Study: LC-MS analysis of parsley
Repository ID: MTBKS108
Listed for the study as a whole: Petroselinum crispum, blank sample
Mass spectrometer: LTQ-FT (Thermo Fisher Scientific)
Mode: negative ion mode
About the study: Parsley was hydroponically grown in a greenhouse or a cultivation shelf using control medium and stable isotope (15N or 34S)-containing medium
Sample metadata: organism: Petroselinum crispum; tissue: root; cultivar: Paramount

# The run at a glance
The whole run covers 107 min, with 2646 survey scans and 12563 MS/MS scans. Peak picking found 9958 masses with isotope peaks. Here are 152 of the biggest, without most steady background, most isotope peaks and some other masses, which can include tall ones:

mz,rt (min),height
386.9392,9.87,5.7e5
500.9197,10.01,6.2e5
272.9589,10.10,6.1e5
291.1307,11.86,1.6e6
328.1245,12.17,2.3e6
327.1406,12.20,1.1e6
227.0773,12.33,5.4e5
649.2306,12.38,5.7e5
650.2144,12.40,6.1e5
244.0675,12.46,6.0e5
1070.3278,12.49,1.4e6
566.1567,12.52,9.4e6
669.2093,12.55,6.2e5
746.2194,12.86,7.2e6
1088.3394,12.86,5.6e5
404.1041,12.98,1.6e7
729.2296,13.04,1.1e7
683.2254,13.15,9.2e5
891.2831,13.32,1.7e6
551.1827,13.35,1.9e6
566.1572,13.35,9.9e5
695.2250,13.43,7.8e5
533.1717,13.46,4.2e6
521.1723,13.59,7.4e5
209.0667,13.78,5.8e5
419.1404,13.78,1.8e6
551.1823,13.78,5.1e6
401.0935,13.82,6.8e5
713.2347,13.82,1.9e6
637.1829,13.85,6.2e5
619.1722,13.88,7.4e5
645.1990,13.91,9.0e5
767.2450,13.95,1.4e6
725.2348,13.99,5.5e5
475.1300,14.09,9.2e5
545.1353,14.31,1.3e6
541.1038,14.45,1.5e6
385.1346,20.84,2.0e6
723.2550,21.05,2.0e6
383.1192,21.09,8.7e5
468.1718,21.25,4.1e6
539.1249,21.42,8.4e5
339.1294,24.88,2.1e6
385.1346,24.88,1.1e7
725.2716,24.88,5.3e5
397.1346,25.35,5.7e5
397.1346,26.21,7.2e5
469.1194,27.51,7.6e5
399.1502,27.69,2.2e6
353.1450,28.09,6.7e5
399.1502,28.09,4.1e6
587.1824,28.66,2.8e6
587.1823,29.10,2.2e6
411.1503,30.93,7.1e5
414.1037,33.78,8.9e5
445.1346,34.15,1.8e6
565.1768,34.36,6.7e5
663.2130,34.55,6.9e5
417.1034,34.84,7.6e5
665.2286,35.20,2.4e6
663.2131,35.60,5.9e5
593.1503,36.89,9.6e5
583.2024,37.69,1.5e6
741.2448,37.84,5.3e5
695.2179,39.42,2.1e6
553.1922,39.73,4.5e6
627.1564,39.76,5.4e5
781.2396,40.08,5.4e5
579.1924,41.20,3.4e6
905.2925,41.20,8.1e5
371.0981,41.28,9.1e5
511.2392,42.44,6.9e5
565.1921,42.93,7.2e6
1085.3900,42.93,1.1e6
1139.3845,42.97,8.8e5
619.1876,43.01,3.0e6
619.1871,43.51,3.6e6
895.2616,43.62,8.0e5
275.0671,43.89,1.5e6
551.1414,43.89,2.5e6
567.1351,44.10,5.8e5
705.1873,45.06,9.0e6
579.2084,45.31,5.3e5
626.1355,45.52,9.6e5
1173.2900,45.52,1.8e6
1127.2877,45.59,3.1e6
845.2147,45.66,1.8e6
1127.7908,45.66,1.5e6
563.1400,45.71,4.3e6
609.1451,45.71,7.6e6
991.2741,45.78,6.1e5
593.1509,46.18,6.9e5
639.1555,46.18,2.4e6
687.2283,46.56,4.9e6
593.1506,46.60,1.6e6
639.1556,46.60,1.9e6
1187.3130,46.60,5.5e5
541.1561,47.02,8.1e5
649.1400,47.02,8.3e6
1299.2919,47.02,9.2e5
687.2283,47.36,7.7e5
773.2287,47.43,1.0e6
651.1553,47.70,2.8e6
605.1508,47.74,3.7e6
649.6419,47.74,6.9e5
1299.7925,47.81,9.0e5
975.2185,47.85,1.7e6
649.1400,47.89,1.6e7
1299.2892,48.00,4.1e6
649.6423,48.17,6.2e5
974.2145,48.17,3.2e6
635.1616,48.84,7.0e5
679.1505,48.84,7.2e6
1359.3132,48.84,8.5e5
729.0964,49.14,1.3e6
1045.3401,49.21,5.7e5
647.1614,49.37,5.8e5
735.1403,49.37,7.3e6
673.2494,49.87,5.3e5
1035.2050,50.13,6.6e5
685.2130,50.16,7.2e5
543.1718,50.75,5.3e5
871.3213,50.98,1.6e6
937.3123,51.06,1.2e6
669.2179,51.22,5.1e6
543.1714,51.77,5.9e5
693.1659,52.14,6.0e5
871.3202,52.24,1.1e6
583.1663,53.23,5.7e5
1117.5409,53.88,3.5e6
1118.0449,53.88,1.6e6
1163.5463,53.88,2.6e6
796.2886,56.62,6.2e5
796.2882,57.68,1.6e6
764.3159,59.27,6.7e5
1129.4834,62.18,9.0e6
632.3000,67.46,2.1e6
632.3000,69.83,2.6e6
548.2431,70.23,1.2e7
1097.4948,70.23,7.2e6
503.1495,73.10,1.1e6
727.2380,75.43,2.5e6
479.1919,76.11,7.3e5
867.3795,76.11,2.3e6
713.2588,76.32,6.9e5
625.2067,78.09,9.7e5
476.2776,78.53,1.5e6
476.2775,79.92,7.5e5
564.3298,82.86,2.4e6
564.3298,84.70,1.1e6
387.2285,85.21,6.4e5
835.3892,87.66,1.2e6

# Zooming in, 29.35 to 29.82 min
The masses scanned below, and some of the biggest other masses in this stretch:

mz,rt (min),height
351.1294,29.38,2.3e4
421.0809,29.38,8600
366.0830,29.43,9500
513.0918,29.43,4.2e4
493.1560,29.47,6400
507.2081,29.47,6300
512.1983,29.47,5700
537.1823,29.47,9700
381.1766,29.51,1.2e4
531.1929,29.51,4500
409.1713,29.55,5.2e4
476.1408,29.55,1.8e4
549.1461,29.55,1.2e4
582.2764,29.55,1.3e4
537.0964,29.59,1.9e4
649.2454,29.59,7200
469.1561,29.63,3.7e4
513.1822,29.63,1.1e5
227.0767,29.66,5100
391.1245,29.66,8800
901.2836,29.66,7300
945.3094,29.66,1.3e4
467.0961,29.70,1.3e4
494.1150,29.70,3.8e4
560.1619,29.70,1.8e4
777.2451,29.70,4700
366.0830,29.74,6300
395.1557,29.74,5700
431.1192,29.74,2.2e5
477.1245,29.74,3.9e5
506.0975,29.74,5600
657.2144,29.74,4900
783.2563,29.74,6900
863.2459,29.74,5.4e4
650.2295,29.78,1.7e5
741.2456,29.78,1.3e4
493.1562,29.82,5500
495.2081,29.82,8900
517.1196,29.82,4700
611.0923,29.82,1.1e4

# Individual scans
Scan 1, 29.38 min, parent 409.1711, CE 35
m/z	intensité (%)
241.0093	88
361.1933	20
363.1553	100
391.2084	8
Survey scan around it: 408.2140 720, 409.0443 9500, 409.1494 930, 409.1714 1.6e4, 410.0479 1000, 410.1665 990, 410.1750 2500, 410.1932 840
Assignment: Composition C17H29O11-; not identified further. A better scan would help confirm this. Some main peaks are unassigned, so the spectrum may be mixed.

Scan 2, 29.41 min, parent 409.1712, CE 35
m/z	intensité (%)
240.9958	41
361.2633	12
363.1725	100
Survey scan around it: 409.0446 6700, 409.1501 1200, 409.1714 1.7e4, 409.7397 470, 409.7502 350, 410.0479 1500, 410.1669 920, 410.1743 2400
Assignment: Composition C17H29O11-; not identified further. A better scan would help confirm this. Some main peaks are unassigned, so the spectrum may be mixed.

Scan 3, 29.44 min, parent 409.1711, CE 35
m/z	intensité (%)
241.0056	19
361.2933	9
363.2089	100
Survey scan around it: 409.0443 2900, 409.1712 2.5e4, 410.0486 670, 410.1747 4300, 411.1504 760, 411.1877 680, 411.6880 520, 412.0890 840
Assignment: Composition C17H29O11-; not identified further. A better scan would help confirm this. Some main peaks are unassigned, so the spectrum may be mixed.

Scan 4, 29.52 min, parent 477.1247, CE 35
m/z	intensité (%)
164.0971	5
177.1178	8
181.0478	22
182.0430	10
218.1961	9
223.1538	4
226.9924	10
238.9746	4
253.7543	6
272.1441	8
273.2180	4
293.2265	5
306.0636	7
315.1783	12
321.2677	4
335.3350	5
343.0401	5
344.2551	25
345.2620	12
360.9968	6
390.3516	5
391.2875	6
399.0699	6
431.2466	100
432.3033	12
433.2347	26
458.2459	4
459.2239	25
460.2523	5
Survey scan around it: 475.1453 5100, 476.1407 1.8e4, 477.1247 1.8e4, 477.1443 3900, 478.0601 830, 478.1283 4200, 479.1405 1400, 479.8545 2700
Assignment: Best ion formula, uncertain: C19H25O14-. A better scan would help confirm this. Some main peaks are unassigned, so the spectrum may be mixed.

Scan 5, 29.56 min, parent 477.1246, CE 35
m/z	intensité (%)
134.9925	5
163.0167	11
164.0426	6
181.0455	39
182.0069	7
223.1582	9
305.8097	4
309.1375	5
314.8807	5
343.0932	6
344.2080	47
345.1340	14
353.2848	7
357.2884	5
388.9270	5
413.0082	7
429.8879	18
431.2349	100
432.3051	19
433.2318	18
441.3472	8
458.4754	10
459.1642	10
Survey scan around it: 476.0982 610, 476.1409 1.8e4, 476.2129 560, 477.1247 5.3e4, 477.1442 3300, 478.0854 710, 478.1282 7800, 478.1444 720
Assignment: Best ion formula, uncertain: C19H25O14-. A better scan would help confirm this. Some main peaks are unassigned, so the spectrum may be mixed.

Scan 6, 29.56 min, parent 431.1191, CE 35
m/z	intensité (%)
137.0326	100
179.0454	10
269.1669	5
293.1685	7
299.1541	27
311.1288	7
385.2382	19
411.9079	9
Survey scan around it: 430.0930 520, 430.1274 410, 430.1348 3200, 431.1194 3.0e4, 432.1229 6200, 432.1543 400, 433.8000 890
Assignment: Elutes with scan 4, and together they fit one molecule, C18H24O12, as [M+HCOO]- there and [M-H]- here. That would make the ion C18H23O12-.

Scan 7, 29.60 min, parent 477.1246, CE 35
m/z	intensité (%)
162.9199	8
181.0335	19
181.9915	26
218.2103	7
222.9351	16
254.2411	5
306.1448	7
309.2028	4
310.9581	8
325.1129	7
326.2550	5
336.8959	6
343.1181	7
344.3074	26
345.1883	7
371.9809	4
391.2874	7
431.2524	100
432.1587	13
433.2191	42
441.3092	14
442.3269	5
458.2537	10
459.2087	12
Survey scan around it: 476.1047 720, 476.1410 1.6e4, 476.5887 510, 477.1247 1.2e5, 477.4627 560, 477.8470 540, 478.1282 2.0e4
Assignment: Best ion formula, uncertain: C19H25O14-. A better scan would help confirm this. Some main peaks are unassigned, so the spectrum may be mixed.

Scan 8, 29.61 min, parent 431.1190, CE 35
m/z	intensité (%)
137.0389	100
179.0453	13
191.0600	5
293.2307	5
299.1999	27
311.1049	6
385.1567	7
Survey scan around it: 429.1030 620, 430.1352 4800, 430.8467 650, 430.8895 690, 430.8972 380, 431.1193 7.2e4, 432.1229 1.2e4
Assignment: Elutes with scan 4, and together they fit one molecule, C18H24O12, as [M+HCOO]- there and [M-H]- here. The ion is then C18H23O12-.

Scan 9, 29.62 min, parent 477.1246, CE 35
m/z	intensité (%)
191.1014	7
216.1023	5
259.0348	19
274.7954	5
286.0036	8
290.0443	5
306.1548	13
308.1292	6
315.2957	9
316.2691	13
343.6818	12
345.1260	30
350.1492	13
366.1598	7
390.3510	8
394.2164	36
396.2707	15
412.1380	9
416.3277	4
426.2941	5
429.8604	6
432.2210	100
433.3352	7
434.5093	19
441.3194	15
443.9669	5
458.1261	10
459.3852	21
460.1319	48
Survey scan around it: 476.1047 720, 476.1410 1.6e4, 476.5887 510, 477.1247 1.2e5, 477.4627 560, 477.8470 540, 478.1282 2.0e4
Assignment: Best ion formula, uncertain: C19H25O14-. A better scan would help confirm this. Some main peaks are unassigned, so the spectrum may be mixed.

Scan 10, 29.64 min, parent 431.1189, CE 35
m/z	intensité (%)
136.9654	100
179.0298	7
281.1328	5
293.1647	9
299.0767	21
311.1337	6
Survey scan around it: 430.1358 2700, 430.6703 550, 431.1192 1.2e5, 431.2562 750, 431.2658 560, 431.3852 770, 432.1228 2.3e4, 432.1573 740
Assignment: Comes out with scan 4, and the two masses fit one molecule, C18H24O12, as [M+HCOO]- there and [M-H]- here. So this ion is probably C18H23O12-.

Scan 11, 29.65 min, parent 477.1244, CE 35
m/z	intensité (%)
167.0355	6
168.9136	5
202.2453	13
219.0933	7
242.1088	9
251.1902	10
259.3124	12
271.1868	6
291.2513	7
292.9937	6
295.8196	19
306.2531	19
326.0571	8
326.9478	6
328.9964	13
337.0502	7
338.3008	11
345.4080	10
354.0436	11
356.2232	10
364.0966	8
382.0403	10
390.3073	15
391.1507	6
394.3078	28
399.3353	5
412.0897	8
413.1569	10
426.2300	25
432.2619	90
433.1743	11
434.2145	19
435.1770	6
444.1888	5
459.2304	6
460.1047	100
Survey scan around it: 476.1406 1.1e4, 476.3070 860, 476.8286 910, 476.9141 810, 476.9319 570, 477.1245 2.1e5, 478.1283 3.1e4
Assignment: Best ion formula, uncertain: C19H25O14-. A better scan would help confirm this. Some main peaks are unassigned, so the spectrum may be mixed.

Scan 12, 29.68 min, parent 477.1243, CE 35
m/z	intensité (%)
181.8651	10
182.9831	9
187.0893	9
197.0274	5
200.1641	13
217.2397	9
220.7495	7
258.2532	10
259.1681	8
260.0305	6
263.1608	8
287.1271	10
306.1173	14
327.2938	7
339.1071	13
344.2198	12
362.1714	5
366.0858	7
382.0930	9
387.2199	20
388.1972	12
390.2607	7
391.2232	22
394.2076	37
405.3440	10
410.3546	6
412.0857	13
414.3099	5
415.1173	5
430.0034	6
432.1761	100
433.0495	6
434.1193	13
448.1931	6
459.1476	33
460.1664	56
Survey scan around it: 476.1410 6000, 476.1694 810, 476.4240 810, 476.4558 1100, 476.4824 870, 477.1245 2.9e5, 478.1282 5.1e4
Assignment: Best ion formula, uncertain: C19H25O14-. A better scan would help confirm this. Some main peaks are unassigned, so the spectrum may be mixed.

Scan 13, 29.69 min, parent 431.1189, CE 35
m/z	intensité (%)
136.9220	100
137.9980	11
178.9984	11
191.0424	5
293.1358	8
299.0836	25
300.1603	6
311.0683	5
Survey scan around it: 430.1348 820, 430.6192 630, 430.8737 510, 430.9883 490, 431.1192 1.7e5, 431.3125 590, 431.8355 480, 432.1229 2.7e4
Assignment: Elutes with scan 4, and together they fit one molecule, C18H24O12, as [M+HCOO]- there and [M-H]- here. That would make the ion C18H23O12-.

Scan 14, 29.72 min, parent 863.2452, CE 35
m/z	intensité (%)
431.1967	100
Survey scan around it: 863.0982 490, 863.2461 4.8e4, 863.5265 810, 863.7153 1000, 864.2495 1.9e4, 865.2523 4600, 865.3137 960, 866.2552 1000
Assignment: Best ion formula, uncertain: C36H47O24-. This ion alone may not settle the call. Some main peaks are unassigned, so the spectrum may be mixed.

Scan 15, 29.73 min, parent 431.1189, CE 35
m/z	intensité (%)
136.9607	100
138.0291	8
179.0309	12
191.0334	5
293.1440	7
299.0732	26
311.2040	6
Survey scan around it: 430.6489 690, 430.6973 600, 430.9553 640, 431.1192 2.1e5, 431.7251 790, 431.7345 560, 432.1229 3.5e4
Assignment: This mass peaks at the same time as that of scan 4, and the two masses fit one molecule, C18H24O12, as [M+HCOO]- there and [M-H]- here. So this ion is probably C18H23O12-.

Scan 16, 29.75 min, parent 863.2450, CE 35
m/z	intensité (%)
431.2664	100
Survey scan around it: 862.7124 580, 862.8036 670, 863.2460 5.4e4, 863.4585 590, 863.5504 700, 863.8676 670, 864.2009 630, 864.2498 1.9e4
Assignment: C36H47O24-; most likely C18H24O12 as [2M-H]-. No structure assigned. This ion alone may not settle the call. (p = 0.76).
Peak assignments: 431.2664 C22H39O8-

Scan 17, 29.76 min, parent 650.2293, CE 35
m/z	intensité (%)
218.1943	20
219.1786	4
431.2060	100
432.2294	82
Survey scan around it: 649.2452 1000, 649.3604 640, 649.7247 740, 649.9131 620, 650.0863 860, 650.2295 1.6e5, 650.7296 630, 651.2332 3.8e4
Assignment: Formula candidates: C35H35F3N3O4S-, score 0.31; C38H34F2N3O3S-, score 0.29. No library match.

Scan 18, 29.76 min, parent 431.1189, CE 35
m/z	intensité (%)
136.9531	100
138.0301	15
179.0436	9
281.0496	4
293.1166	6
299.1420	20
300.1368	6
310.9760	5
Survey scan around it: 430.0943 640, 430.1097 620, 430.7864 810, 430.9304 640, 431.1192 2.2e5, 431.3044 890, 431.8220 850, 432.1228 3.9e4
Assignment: This mass peaks at the same time as that of scan 4, and the two masses fit one molecule, C18H24O12, as [M+HCOO]- there and [M-H]- here. So this ion is probably C18H23O12-.

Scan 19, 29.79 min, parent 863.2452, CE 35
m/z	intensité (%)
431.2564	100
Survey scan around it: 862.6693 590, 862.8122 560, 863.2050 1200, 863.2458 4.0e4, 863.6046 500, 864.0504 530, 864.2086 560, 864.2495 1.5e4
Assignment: Best ion formula, uncertain: C36H47O24-. This ion alone may not settle the call.

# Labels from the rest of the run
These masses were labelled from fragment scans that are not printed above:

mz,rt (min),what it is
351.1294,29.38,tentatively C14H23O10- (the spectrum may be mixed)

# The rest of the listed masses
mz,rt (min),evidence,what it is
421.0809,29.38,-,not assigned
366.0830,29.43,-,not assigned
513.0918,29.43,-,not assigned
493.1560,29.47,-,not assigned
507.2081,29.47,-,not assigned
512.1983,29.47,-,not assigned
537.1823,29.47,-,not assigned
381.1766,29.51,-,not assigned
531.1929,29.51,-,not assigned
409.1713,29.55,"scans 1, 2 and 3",probably C17H29O11- (the spectrum may be mixed)
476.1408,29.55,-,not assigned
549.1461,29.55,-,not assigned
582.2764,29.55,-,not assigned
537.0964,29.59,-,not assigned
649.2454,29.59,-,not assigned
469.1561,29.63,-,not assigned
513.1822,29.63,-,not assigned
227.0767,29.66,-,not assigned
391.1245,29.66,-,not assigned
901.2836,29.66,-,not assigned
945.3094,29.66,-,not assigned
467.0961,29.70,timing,probably [M+Cl]- of the molecule that gives 477.1245 (tentatively C18H24O12)
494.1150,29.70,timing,probably [M+NO3]- of the molecule that gives 477.1245 (tentatively C18H24O12)
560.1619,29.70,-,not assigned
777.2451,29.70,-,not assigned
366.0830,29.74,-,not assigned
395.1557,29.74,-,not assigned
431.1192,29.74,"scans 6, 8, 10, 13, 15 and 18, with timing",probably [M-H]- of the molecule that gives 477.1245 (tentatively C18H24O12)
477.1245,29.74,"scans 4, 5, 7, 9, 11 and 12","tentatively C19H25O14- (the spectrum may be mixed), which with 431.1192, 467.0961 and 494.1150 fits [M+HCOO]- of C18H24O12"
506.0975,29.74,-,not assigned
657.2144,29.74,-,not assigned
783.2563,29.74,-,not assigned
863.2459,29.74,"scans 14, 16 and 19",probably C18H24O12 [2M-H]-
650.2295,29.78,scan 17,not assigned
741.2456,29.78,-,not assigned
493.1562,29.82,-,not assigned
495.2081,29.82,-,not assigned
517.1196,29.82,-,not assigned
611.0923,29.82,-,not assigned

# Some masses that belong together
- At 29.74 min, 4 masses probably come from one molecule, C18H24O12: 477.1245 [M+HCOO]-, 431.1192 [M-H]-, 467.0961 [M+Cl]- and 494.1150 [M+NO3]-.